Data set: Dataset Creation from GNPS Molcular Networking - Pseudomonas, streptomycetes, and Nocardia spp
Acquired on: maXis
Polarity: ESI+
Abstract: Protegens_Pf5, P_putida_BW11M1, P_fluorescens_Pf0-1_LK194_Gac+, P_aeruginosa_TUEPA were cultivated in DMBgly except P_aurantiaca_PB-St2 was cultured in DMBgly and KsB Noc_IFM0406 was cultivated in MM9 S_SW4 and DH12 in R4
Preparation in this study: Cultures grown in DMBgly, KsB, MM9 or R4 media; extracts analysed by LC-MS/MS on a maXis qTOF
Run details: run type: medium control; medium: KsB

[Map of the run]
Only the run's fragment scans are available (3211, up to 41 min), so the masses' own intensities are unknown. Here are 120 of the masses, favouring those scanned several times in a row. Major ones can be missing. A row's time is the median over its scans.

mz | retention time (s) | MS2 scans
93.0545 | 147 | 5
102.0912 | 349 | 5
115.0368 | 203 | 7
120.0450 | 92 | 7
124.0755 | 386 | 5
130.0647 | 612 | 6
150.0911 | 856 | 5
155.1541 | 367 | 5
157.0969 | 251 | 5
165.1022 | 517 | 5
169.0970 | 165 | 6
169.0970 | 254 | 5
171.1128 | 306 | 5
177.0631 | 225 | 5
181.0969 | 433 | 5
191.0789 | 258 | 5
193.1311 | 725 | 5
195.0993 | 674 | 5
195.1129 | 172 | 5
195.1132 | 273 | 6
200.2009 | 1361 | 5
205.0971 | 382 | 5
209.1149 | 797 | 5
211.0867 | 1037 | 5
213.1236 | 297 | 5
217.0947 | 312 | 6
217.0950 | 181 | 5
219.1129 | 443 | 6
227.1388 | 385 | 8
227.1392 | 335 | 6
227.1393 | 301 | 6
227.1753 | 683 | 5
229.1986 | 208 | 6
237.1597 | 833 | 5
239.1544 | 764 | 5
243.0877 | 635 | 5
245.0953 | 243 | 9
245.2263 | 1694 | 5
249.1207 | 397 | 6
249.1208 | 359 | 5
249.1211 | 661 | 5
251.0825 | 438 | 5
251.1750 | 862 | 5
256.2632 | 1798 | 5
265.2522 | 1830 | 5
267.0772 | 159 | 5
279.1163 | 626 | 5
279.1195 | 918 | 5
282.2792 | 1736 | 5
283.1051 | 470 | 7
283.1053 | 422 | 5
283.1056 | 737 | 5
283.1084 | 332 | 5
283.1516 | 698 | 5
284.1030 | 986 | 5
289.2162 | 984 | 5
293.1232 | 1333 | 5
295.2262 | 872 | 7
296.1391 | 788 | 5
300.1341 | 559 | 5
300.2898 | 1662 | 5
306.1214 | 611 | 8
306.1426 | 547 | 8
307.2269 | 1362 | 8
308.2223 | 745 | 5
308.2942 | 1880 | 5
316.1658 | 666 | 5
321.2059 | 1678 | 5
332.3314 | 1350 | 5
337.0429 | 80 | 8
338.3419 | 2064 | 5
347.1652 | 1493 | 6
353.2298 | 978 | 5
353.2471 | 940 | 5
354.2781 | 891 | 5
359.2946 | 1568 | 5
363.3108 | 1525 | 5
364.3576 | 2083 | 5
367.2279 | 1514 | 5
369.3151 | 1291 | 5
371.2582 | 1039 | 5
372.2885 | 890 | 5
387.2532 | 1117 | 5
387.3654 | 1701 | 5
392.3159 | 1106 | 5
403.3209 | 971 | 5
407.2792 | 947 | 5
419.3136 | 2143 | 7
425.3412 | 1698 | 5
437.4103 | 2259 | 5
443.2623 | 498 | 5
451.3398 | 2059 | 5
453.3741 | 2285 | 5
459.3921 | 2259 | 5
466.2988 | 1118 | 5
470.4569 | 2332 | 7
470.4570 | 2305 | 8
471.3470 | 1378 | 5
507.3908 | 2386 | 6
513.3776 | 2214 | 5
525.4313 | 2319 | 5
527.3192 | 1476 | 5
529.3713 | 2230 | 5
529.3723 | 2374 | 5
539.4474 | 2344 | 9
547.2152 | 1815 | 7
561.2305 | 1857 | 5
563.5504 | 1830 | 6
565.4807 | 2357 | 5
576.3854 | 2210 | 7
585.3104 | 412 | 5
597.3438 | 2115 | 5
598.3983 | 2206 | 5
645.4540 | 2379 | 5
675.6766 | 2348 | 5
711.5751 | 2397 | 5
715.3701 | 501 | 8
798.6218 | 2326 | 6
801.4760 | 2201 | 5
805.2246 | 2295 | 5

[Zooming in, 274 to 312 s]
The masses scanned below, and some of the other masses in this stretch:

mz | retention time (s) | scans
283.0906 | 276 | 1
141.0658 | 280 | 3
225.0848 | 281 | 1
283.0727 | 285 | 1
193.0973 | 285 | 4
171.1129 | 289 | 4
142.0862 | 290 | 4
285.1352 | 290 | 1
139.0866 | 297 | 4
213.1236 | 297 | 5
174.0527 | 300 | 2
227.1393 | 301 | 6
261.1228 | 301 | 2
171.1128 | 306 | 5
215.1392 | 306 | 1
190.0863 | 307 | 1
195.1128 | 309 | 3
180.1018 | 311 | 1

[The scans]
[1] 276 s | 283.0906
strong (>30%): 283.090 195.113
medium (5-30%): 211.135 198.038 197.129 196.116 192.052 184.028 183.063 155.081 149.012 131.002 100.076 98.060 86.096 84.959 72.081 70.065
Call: Small ions: 100.076 C5H10NO+, 86.096 C5H12N+, 72.081 C4H10N+, 70.065 C4H8N+.

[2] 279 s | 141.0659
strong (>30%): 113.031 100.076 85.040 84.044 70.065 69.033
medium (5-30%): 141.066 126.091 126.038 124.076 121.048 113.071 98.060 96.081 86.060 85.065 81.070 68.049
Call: C6H9N2O2+; most likely C6H8N2O2 as [M+H]+. No structure assigned.
Annotated peaks: 141.066 C6H9N2O2+ (precursor) | 113.071 C5H9N2O+ loss of CO | 98.060 C5H8NO+ loss of HNCO | 86.060 C4H8NO+ loss of C2HNO | 85.065 C5H9O+ loss of CN2O | 85.040 C3H5N2O+ loss of C3H4O | 84.044 C4H6NO+ loss of C2H3NO | 70.065 C4H8N+ loss of C2HNO2 | 69.033 C4H5O+ loss of C2H4N2O | 68.049 C4H6N+ loss of C2H3NO2

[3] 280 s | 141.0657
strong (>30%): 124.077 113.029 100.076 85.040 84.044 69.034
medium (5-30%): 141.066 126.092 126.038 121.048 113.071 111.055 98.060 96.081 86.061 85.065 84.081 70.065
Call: C6H9N2O2+; most likely C6H8N2O2 as [M+H]+. No structure assigned.
Annotated peaks: 141.066 C6H9N2O2+ (precursor) | 113.071 C5H9N2O+ loss of CO | 111.055 C5H7N2O+ loss of CH2O | 98.060 C5H8NO+ loss of HNCO | 86.061 C4H8NO+ loss of C2HNO | 85.065 C5H9O+ loss of CN2O | 85.040 C3H5N2O+ loss of C3H4O | 84.044 C4H6NO+ loss of C2H3NO | 70.065 C4H8N+ loss of C2HNO2 | 69.034 C4H5O+ loss of C2H4N2O

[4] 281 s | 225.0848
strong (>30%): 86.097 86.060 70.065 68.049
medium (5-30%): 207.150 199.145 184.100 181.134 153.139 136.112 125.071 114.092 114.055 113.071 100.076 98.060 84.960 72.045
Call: Small ions: 114.092 C6H12NO+, 114.055 C5H8NO2+, 113.071 C5H9N2O+, 100.076 C5H10NO+, 98.060 C5H8NO+, 86.097 C5H12N+, 86.060 C4H8NO+, 72.045 C3H6NO+, 70.065 C4H8N+, 68.049 C4H6N+.

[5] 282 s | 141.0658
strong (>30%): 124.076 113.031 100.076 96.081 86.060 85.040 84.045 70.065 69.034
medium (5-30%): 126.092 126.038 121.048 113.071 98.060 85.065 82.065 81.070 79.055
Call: C6H9N2O2+; most likely C6H8N2O2 as [M+H]+. No structure assigned.
Annotated peaks: 113.071 C5H9N2O+ loss of CO | 98.060 C5H8NO+ loss of HNCO | 86.060 C4H8NO+ loss of C2HNO | 85.065 C5H9O+ loss of CN2O | 85.040 C3H5N2O+ loss of C3H4O | 84.045 C4H6NO+ loss of C2H3NO | 82.065 C5H8N+ loss of CHNO2 | 70.065 C4H8N+ loss of C2HNO2 | 69.034 C4H5O+ loss of C2H4N2O

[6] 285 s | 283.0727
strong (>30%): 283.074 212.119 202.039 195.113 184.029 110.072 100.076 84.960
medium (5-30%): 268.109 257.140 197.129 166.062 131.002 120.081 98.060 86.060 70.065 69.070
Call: C10H16N2NaO4S+; most likely C10H16N2O4S as [M+Na]+. No structure assigned. Another ion of the same compound would help confirm this.
Annotated peaks: 283.074 C10H16N2NaO4S+ (precursor) | 195.113 C10H15N2O2+ loss of HNaO2S | 166.062 C9H10O3+• | 120.081 C8H10N+ | 100.076 C5H10NO+ | 98.060 C5H8NO+ | 86.060 C4H8NO+ | 70.065 C4H8N+ | 69.070 C5H9+

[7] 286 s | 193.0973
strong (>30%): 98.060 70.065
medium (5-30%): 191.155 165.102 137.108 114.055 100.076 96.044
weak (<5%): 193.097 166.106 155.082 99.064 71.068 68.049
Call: Composition C10H13N2O2+; not identified further. Class: Carboxylic acids and derivatives.
Ranked candidates: 0.11 Cyclic-Pro-hyp, O=C1C2CC(O)CN2C(=O)C2CCCN12 as [M+H-H2O]+ | 0.10 O=C1C2CCCN2C(=O)C2C=CCN12 as [M+H]+ (in silico) | 0.79 none of these
Annotated peaks: 193.097 C10H13N2O2+ (precursor) | 165.102 C9H13N2O+ loss of CO | 137.108 C8H13N2+ loss of C2O2 | 114.055 C5H8NO2+ loss of C5H5N | 100.076 C5H10NO+ loss of C5H3NO | 98.060 C5H8NO+ loss of C5H5NO | 96.044 C5H6NO+ loss of C5H7NO | 70.065 C4H8N+ | 68.049 C4H6N+

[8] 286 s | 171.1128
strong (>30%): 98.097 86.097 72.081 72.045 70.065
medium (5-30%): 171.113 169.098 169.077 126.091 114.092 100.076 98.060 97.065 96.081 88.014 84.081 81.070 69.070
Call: C8H15N2O2+; most likely C8H14N2O2 as [M+H]+. No structure assigned. Class: Carboxylic acids and derivatives.
Annotated peaks: 171.113 C8H15N2O2+ (precursor) | 126.091 C7H12NO+ loss of CH3NO | 114.092 C6H12NO+ loss of C2H3NO | 100.076 C5H10NO+ loss of C3H5NO | 98.097 C6H12N+ loss of C2H3NO2 | 98.060 C5H8NO+ loss of C3H7NO | 97.065 C6H9O+ loss of C2H6N2O | 96.081 C6H10N+ loss of C2H5NO2 | 86.097 C5H12N+ loss of C3H3NO2 | 84.081 C5H10N+ loss of C3H5NO2 | 81.070 C6H9+ loss of C2H6N2O2 | 72.081 C4H10N+ loss of C4H5NO2 | 72.045 C3H6NO+ loss of C5H9NO | 70.065 C4H8N+ | 69.070 C5H9+

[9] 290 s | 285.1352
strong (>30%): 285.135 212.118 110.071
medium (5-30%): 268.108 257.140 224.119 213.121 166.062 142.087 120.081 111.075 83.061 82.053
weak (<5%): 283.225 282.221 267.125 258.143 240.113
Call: Composition C15H17N4O2+; not identified further.
Ranked candidates: 0.49 CYCLO(-HIS-PHE), O=C1NC(Cc2cnc[nH]2)C(=O)NC1Cc1ccccc1 as [M+H]+ | 0.14 Phe-his, NC(Cc1ccccc1)C(=O)NC(Cc1cnc[nH]1)C(=O)O as [M+H-H2O]+ | 0.37 none of these
Annotated peaks: 285.135 C15H17N4O2+ (precursor) | 268.108 C15H14N3O2+ loss of NH3 | 267.125 C15H15N4O+ loss of H2O | 257.140 C14H17N4O+ loss of CO | 240.113 C14H14N3O+ loss of CH3NO | 224.119 C14H14N3+ loss of CH3NO2 | 212.118 C13H14N3+ loss of C2H3NO2 | 166.062 C7H8N3O2+ | 142.087 C7H12NO2+ | 120.081 C8H10N+ | 110.071 C5H8N3+ | 83.061 C4H7N2+

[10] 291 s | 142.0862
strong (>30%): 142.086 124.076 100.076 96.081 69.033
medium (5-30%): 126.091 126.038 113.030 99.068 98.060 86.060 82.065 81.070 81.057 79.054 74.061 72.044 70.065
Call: C7H12NO2+; most likely C7H11NO2 as [M+H]+. No structure assigned.
Ranked candidates for C7H11NO2 [M+H]+: 0.22 1-(2-oxopropyl)pyrrolidin-2-one, CC(=O)CN1CCCC1=O | 0.78 none of these
Annotated peaks: 142.086 C7H12NO2+ (precursor) | 124.076 C7H10NO+ loss of H2O | 100.076 C5H10NO+ loss of C2H2O | 98.060 C5H8NO+ loss of C2H4O | 96.081 C6H10N+ loss of CH2O2 | 86.060 C4H8NO+ loss of C3H4O | 82.065 C5H8N+ loss of C2H4O2 | 81.070 C6H9+ loss of CH3NO2 | 79.054 C6H7+ loss of CH5NO2 | 74.061 C3H8NO+ loss of C4H4O | 72.044 C3H6NO+ loss of C4H6O | 70.065 C4H8N+ loss of C3H4O2 | 69.033 C4H5O+ loss of C3H7NO

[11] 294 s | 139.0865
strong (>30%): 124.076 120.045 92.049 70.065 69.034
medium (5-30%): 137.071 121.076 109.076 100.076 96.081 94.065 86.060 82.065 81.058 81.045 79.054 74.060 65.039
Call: C7H11N2O+; most likely C7H10N2O as [M+H]+. No structure assigned.
Ranked candidates for C7H10N2O [M+H]+: 0.08 2-(3-methylpyrazin-2-yl)ethanol, Cc1nccnc1CCO | 0.03 2-(6-methylpyrazin-2-yl)ethanol, Cc1cncc(CCO)n1 | 0.89 none of these
Annotated peaks: 121.076 C7H9N2+ loss of H2O | 109.076 C6H9N2+ loss of CH2O | 100.076 C5H10NO+ loss of C2HN | 96.081 C6H10N+ loss of HNCO | 94.065 C6H8N+ loss of CH3NO | 92.049 C6H6N+ loss of CH5NO | 86.060 C4H8NO+ loss of C3H3N | 82.065 C5H8N+ loss of C2H3NO | 81.045 C4H5N2+ loss of C3H6O | 79.054 C6H7+ loss of CH4N2O | 74.060 C3H8NO+ loss of C4H3N | 70.065 C4H8N+ loss of C3H3NO | 69.034 C4H5O+ loss of C3H6N2 | 65.039 C5H5+ loss of C2H6N2O

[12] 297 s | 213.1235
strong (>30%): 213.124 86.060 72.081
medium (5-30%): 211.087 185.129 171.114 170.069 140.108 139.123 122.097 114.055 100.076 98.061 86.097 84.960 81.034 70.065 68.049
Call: C10H17N2O3+; most likely C10H16N2O3 as [M+H]+. No structure assigned. Class: Carboxylic acids and derivatives.
Ranked candidates for C10H16N2O3 [M+H]+: 0.21 CC(C)C1NC(=O)C2CC(O)CN2C1=O | 0.08 CC(C)C1NC(=O)C2C(O)CCN2C1=O | 0.03 1-(2-oxopropyl)-3-propan-2-ylpiperazine-2,5-dione, CC(=O)CN1CC(=O)NC(C(C)C)C1=O | 0.68 none of these
Annotated peaks: 213.124 C10H17N2O3+ (precursor) | 185.129 C9H17N2O2+ loss of CO | 171.114 C8H15N2O2+ loss of C2H2O | 140.108 C8H14NO+ loss of C2H3NO2 | 139.123 C8H15N2+ loss of C2H2O3 | 122.097 C8H12N+ loss of C2H5NO3 | 114.055 C5H8NO2+ loss of C5H9NO | 100.076 C5H10NO+ | 98.061 C5H8NO+ | 86.097 C5H12N+ | 86.060 C4H8NO+ | 81.034 C5H5O+ | 72.081 C4H10N+ | 70.065 C4H8N+ | 68.049 C4H6N+

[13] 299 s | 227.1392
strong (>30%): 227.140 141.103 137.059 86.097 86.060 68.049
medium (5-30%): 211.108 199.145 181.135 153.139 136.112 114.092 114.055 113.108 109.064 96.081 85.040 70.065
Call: [M+H]+ of C11H18N2O3; a weak lead is cyclo(L-Leu-L-4-Hyp), CC(C)CC1NC(=O)C2CC(O)CN2C1=O or something close to it. Class: Carboxylic acids and derivatives.
Annotated peaks: 227.140 C11H19N2O3+ (precursor) | 211.108 C10H15N2O3+ loss of CH4 | 199.145 C10H19N2O2+ loss of CO | 181.135 C10H17N2O+ loss of CH2O2 | 153.139 C9H17N2+ loss of C2H2O3 | 141.103 C7H13N2O+ loss of C4H6O2 | 136.112 C9H14N+ loss of C2H5NO3 | 114.092 C6H12NO+ | 114.055 C5H8NO2+ | 113.108 C6H13N2+ | 96.081 C6H10N+ | 86.097 C5H12N+ | 86.060 C4H8NO+ | 85.040 C3H5N2O+ | 70.065 C4H8N+ | 68.049 C4H6N+

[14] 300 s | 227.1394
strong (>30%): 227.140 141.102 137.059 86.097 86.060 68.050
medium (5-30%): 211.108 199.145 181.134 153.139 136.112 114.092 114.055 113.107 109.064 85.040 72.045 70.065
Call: [M+H]+ of C11H18N2O3; a weak lead is cyclo(L-Leu-L-4-Hyp), CC(C)CC1NC(=O)C2CC(O)CN2C1=O or something close to it. Class: Carboxylic acids and derivatives.
Ranked candidates for C11H18N2O3 [M+H]+: 0.45 cyclo(L-Leu-L-4-Hyp), CC(C)CC1NC(=O)C2CC(O)CN2C1=O | 0.17 CC(C)CC1NC(=O)C2C(O)CCN2C1=O | 0.10 CC(C)CC1N=C(O)C2CCC(O)N2C1=O | 0.04 CCC(C)C1NC(=O)C2CCC(O)N2C1=O | 0.24 none of these
Annotated peaks: 227.140 C11H19N2O3+ (precursor) | 211.108 C10H15N2O3+ loss of CH4 | 199.145 C10H19N2O2+ loss of CO | 181.134 C10H17N2O+ loss of CH2O2 | 153.139 C9H17N2+ loss of C2H2O3 | 141.102 C7H13N2O+ loss of C4H6O2 | 136.112 C9H14N+ loss of C2H5NO3 | 114.092 C6H12NO+ | 114.055 C5H8NO2+ | 113.107 C6H13N2+ | 86.097 C5H12N+ | 86.060 C4H8NO+ | 85.040 C3H5N2O+ | 72.045 C3H6NO+ | 70.065 C4H8N+ | 68.050 C4H6N+

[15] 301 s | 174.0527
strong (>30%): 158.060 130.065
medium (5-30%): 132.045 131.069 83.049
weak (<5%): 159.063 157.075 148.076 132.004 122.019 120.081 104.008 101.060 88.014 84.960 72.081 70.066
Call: Small ions: 83.049 C5H7O+.

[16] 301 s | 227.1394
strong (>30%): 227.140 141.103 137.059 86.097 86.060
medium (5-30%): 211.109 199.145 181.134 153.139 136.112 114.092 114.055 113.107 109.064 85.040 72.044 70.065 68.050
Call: [M+H]+ of C11H18N2O3; a weak lead is cyclo(L-Leu-L-4-Hyp), CC(C)CC1NC(=O)C2CC(O)CN2C1=O or something close to it. Class: Carboxylic acids and derivatives.
Ranked candidates for C11H18N2O3 [M+H]+: 0.45 cyclo(L-Leu-L-4-Hyp), CC(C)CC1NC(=O)C2CC(O)CN2C1=O | 0.12 CC(C)CC1NC(=O)C2C(O)CCN2C1=O | 0.11 CC(C)CC1N=C(O)C2CCC(O)N2C1=O | 0.04 CCC(C)C1NC(=O)C2CCC(O)N2C1=O | 0.04 CCC(C)C1NC(=O)C2CC(O)CN2C1=O | 0.24 none of these
Annotated peaks: 227.140 C11H19N2O3+ (precursor) | 211.109 C10H15N2O3+ loss of CH4 | 199.145 C10H19N2O2+ loss of CO | 181.134 C10H17N2O+ loss of CH2O2 | 153.139 C9H17N2+ loss of C2H2O3 | 141.103 C7H13N2O+ loss of C4H6O2 | 136.112 C9H14N+ loss of C2H5NO3 | 114.092 C6H12NO+ | 114.055 C5H8NO2+ | 113.107 C6H13N2+ | 86.097 C5H12N+ | 86.060 C4H8NO+ | 85.040 C3H5N2O+ | 72.044 C3H6NO+ | 70.065 C4H8N+ | 68.050 C4H6N+

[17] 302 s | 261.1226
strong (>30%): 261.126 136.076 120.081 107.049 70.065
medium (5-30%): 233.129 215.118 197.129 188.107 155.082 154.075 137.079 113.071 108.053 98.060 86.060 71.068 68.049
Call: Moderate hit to cyclo(tyrosyl-prolyl), O=C1C(Cc2ccc(O)cc2)N=C(O)C2CCCN12; C14H16N2O3 as [M+H]+. The formula is firmer than the structure. Compound class: Organic acids and derivatives > Carboxylic acids and derivatives.
Annotated peaks: 261.126 C14H17N2O3+ (precursor) | 233.129 C13H17N2O2+ loss of CO | 188.107 C12H14NO+ loss of C2H3NO2 | 155.082 C7H11N2O2+ | 154.075 C7H10N2O2+• | 136.076 C8H10NO+ | 113.071 C5H9N2O+ | 107.049 C7H7O+ | 98.060 C5H8NO+ | 70.065 C4H8N+

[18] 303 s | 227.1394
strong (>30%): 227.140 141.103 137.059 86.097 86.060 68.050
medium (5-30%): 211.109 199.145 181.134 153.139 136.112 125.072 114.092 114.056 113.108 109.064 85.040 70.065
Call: C11H19N2O3+; most likely C11H18N2O3 as [M+H]+. No structure assigned. Class: Carboxylic acids and derivatives.
Ranked candidates for C11H18N2O3 [M+H]+: 0.14 CC(C)CC1NC(=O)C2C(O)CCN2C1=O | 0.14 CC(C)CC1N=C(O)C2CCC(O)N2C1=O | 0.14 cyclo(L-Leu-L-4-Hyp), CC(C)CC1NC(=O)C2CC(O)CN2C1=O | 0.05 CCC(C)C1NC(=O)C2C(O)CCN2C1=O | 0.05 cyclo(2-Hydroxy-Pro-Leu), CC(C)CC1NC(=O)C2(O)CCCN2C1=O | 0.48 none of these
Annotated peaks: 227.140 C11H19N2O3+ (precursor) | 211.109 C10H15N2O3+ loss of CH4 | 199.145 C10H19N2O2+ loss of CO | 181.134 C10H17N2O+ loss of CH2O2 | 153.139 C9H17N2+ loss of C2H2O3 | 141.103 C7H13N2O+ loss of C4H6O2 | 136.112 C9H14N+ loss of C2H5NO3 | 125.072 C6H9N2O+ | 114.092 C6H12NO+ | 114.056 C5H8NO2+ | 113.108 C6H13N2+ | 86.097 C5H12N+ | 86.060 C4H8NO+ | 85.040 C3H5N2O+ | 70.065 C4H8N+ | 68.050 C4H6N+

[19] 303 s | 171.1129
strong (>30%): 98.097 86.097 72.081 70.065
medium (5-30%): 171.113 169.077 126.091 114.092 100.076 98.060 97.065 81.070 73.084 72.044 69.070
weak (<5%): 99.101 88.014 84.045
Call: Composition C8H15N2O2+; not identified further. Class: Carboxylic acids and derivatives.
Annotated peaks: 171.113 C8H15N2O2+ (precursor) | 126.091 C7H12NO+ loss of CH3NO | 114.092 C6H12NO+ loss of C2H3NO | 100.076 C5H10NO+ loss of C3H5NO | 98.097 C6H12N+ loss of C2H3NO2 | 98.060 C5H8NO+ loss of C3H7NO | 97.065 C6H9O+ loss of C2H6N2O | 86.097 C5H12N+ loss of C3H3NO2 | 84.045 C4H6NO+ loss of C4H9NO | 81.070 C6H9+ loss of C2H6N2O2 | 72.081 C4H10N+ loss of C4H5NO2 | 72.044 C3H6NO+ loss of C5H9NO | 70.065 C4H8N+ | 69.070 C5H9+

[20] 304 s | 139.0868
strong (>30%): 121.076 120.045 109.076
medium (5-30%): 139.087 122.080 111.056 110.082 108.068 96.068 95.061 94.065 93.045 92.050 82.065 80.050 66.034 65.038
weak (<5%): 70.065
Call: C7H11N2O+; most likely C7H10N2O as [M+H]+. No structure assigned.
Ranked candidates for C7H10N2O [M+H]+: 0.08 2-(3-methylpyrazin-2-yl)ethanol, Cc1nccnc1CCO | 0.03 2-(6-methylpyrazin-2-yl)ethanol, Cc1cncc(CCO)n1 | 0.89 none of these
Annotated peaks: 139.087 C7H11N2O+ (precursor) | 121.076 C7H9N2+ loss of H2O | 111.056 C5H7N2O+ loss of C2H4 | 109.076 C6H9N2+ loss of CH2O | 108.068 C6H8N2+• | 95.061 C5H7N2+ loss of C2H4O | 94.065 C6H8N+ loss of CH3NO | 93.045 C5H5N2+ loss of C2H6O | 92.050 C6H6N+ loss of CH5NO | 82.065 C5H8N+ loss of C2H3NO | 80.050 C5H6N+ loss of C2H5NO | 70.065 C4H8N+ loss of C3H3NO | 66.034 C4H4N+ loss of C3H7NO | 65.038 C5H5+ loss of C2H6N2O

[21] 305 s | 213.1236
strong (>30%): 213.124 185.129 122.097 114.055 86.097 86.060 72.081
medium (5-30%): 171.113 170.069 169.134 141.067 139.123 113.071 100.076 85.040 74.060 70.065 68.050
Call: C10H17N2O3+; most likely C10H16N2O3 as [M+H]+. No structure assigned. Class: Carboxylic acids and derivatives.
Ranked candidates for C10H16N2O3 [M+H]+: 0.21 CC(C)C1NC(=O)C2CC(O)CN2C1=O | 0.08 CC(C)C1NC(=O)C2C(O)CCN2C1=O | 0.03 1-(2-oxopropyl)-3-propan-2-ylpiperazine-2,5-dione, CC(=O)CN1CC(=O)NC(C(C)C)C1=O | 0.68 none of these
Annotated peaks: 213.124 C10H17N2O3+ (precursor) | 185.129 C9H17N2O2+ loss of CO | 171.113 C8H15N2O2+ loss of C2H2O | 170.069 C7H10N2O3+• | 169.134 C9H17N2O+ loss of CO2 | 141.067 C6H9N2O2+ loss of C4H8O | 139.123 C8H15N2+ loss of C2H2O3 | 122.097 C8H12N+ loss of C2H5NO3 | 114.055 C5H8NO2+ loss of C5H9NO | 113.071 C5H9N2O+ | 100.076 C5H10NO+ | 86.097 C5H12N+ | 86.060 C4H8NO+ | 85.040 C3H5N2O+ | 74.060 C3H8NO+ | 72.081 C4H10N+ | 70.065 C4H8N+ | 68.050 C4H6N+

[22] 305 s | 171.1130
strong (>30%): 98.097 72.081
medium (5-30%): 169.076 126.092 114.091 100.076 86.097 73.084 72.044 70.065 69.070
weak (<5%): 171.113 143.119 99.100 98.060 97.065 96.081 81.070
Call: Composition C8H15N2O2+; not identified further. Class: Carboxylic acids and derivatives.
Annotated peaks: 171.113 C8H15N2O2+ (precursor) | 126.092 C7H12NO+ loss of CH3NO | 114.091 C6H12NO+ loss of C2H3NO | 100.076 C5H10NO+ loss of C3H5NO | 98.097 C6H12N+ loss of C2H3NO2 | 97.065 C6H9O+ loss of C2H6N2O | 86.097 C5H12N+ loss of C3H3NO2 | 81.070 C6H9+ loss of C2H6N2O2 | 72.081 C4H10N+ loss of C4H5NO2 | 72.044 C3H6NO+ loss of C5H9NO | 70.065 C4H8N+ | 69.070 C5H9+

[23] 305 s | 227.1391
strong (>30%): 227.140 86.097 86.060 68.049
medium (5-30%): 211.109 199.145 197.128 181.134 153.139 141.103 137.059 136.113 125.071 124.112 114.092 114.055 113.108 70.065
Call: Level 3: C11H18N2O3 | [M+H]+ | cyclo(L-Leu-L-4-Hyp) or isomer | CC(C)CC1NC(=O)C2CC(O)CN2C1=O. Class: Organic acids and derivatives > Carboxylic acids and derivatives.
Annotated peaks: 227.140 C11H19N2O3+ (precursor) | 199.145 C10H19N2O2+ loss of CO | 181.134 C10H17N2O+ loss of CH2O2 | 153.139 C9H17N2+ loss of C2H2O3 | 136.113 C9H14N+ loss of C2H5NO3 | 124.112 C8H14N+ | 114.092 C6H12NO+ | 114.055 C5H8NO2+ | 86.097 C5H12N+ | 86.060 C4H8NO+ | 68.049 C4H6N+

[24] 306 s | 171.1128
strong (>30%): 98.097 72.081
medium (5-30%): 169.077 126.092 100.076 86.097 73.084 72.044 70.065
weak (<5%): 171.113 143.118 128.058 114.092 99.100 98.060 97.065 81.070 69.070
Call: Composition C8H15N2O2+; not identified further. Class: Carboxylic acids and derivatives.
Annotated peaks: 171.113 C8H15N2O2+ (precursor) | 126.092 C7H12NO+ loss of CH3NO | 114.092 C6H12NO+ loss of C2H3NO | 100.076 C5H10NO+ loss of C3H5NO | 98.097 C6H12N+ loss of C2H3NO2 | 86.097 C5H12N+ loss of C3H3NO2 | 81.070 C6H9+ loss of C2H6N2O2 | 72.081 C4H10N+ loss of C4H5NO2 | 72.044 C3H6NO+ loss of C5H9NO | 70.065 C4H8N+ | 69.070 C5H9+

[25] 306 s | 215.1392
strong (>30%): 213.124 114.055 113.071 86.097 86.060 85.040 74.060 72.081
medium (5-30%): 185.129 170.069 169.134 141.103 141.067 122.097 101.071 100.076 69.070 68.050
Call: C10H19N2O3+; most likely C10H18N2O3 as [M+H]+. No structure assigned.
Ranked candidates for C10H18N2O3 [M+H]+: 0.22 CC(C)CC1NC(=O)C(C(C)O)NC1=O | 0.14 3-butan-2-yl-6-(1-hydroxyethyl)piperazine-2,5-dione, CCC(C)C1NC(=O)C(C(C)O)NC1=O (in silico) | 0.07 CC(C)CC1NC(C(C)C(=O)O)NC1=O | 0.57 none of these
Annotated peaks: 185.129 C9H17N2O2+ loss of CH2O | 169.134 C9H17N2O+ loss of CH2O2 | 141.103 C7H13N2O+ loss of C3H6O2 | 141.067 C6H9N2O2+ loss of C4H10O | 122.097 C8H12N+ loss of C2H7NO3 | 114.055 C5H8NO2+ | 113.071 C5H9N2O+ | 101.071 C4H9N2O+ | 100.076 C5H10NO+ | 86.097 C5H12N+ | 86.060 C4H8NO+ | 85.040 C3H5N2O+ | 74.060 C3H8NO+ | 72.081 C4H10N+ | 69.070 C5H9+ | 68.050 C4H6N+

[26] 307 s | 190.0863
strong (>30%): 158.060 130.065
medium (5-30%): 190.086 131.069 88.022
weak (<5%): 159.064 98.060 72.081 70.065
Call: Composition C11H12NO2+; not identified further.
Annotated peaks: 190.086 C11H12NO2+ (precursor) | 158.060 C10H8NO+ loss of CH4O | 130.065 C9H8N+ loss of C2H4O2 | 70.065 C4H8N+

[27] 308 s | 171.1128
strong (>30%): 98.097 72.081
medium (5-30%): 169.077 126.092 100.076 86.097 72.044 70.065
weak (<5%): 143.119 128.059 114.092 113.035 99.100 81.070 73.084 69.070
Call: Composition C8H15N2O2+; not identified further. Class: Carboxylic acids and derivatives.
Annotated peaks: 126.092 C7H12NO+ loss of CH3NO | 100.076 C5H10NO+ loss of C3H5NO | 98.097 C6H12N+ loss of C2H3NO2 | 86.097 C5H12N+ loss of C3H3NO2 | 81.070 C6H9+ loss of C2H6N2O2 | 72.081 C4H10N+ loss of C4H5NO2 | 72.044 C3H6NO+ loss of C5H9NO | 70.065 C4H8N+

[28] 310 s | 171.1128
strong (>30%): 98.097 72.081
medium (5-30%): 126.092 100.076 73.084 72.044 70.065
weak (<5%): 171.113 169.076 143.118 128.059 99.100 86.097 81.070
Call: Composition C8H15N2O2+; not identified further. Class: Carboxylic acids and derivatives.
Annotated peaks: 171.113 C8H15N2O2+ (precursor) | 126.092 C7H12NO+ loss of CH3NO | 100.076 C5H10NO+ loss of C3H5NO | 98.097 C6H12N+ loss of C2H3NO2 | 81.070 C6H9+ loss of C2H6N2O2 | 72.081 C4H10N+ loss of C4H5NO2 | 72.044 C3H6NO+ loss of C5H9NO | 70.065 C4H8N+

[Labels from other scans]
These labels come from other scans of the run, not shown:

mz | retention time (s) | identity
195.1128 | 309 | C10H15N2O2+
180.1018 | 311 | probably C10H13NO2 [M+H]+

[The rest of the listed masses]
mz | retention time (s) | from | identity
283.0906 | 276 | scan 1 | no label
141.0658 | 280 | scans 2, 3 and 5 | probably C6H8N2O2 [M+H]+
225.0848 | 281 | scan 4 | no label
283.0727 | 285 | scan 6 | probably C10H16N2O4S [M+Na]+
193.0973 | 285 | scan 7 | C10H13N2O2+
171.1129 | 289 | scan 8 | probably C8H14N2O2 [M+H]+
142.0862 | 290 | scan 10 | probably C7H11NO2 [M+H]+
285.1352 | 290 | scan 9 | C15H17N4O2+
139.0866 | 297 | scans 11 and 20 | probably C7H10N2O [M+H]+
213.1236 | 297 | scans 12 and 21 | probably C10H16N2O3 [M+H]+
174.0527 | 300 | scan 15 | no label
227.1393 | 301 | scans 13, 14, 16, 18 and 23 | tentatively cyclo(L-Leu-L-4-Hyp) or an isomer, C11H18N2O3 [M+H]+
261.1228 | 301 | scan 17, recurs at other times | tentatively cyclo(tyrosyl-prolyl) or an isomer, C14H16N2O3 [M+H]+ (perhaps background, or a peak's tail)
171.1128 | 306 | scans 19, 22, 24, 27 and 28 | C8H15N2O2+
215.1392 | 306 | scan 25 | probably C10H18N2O3 [M+H]+
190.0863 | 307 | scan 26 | C11H12NO2+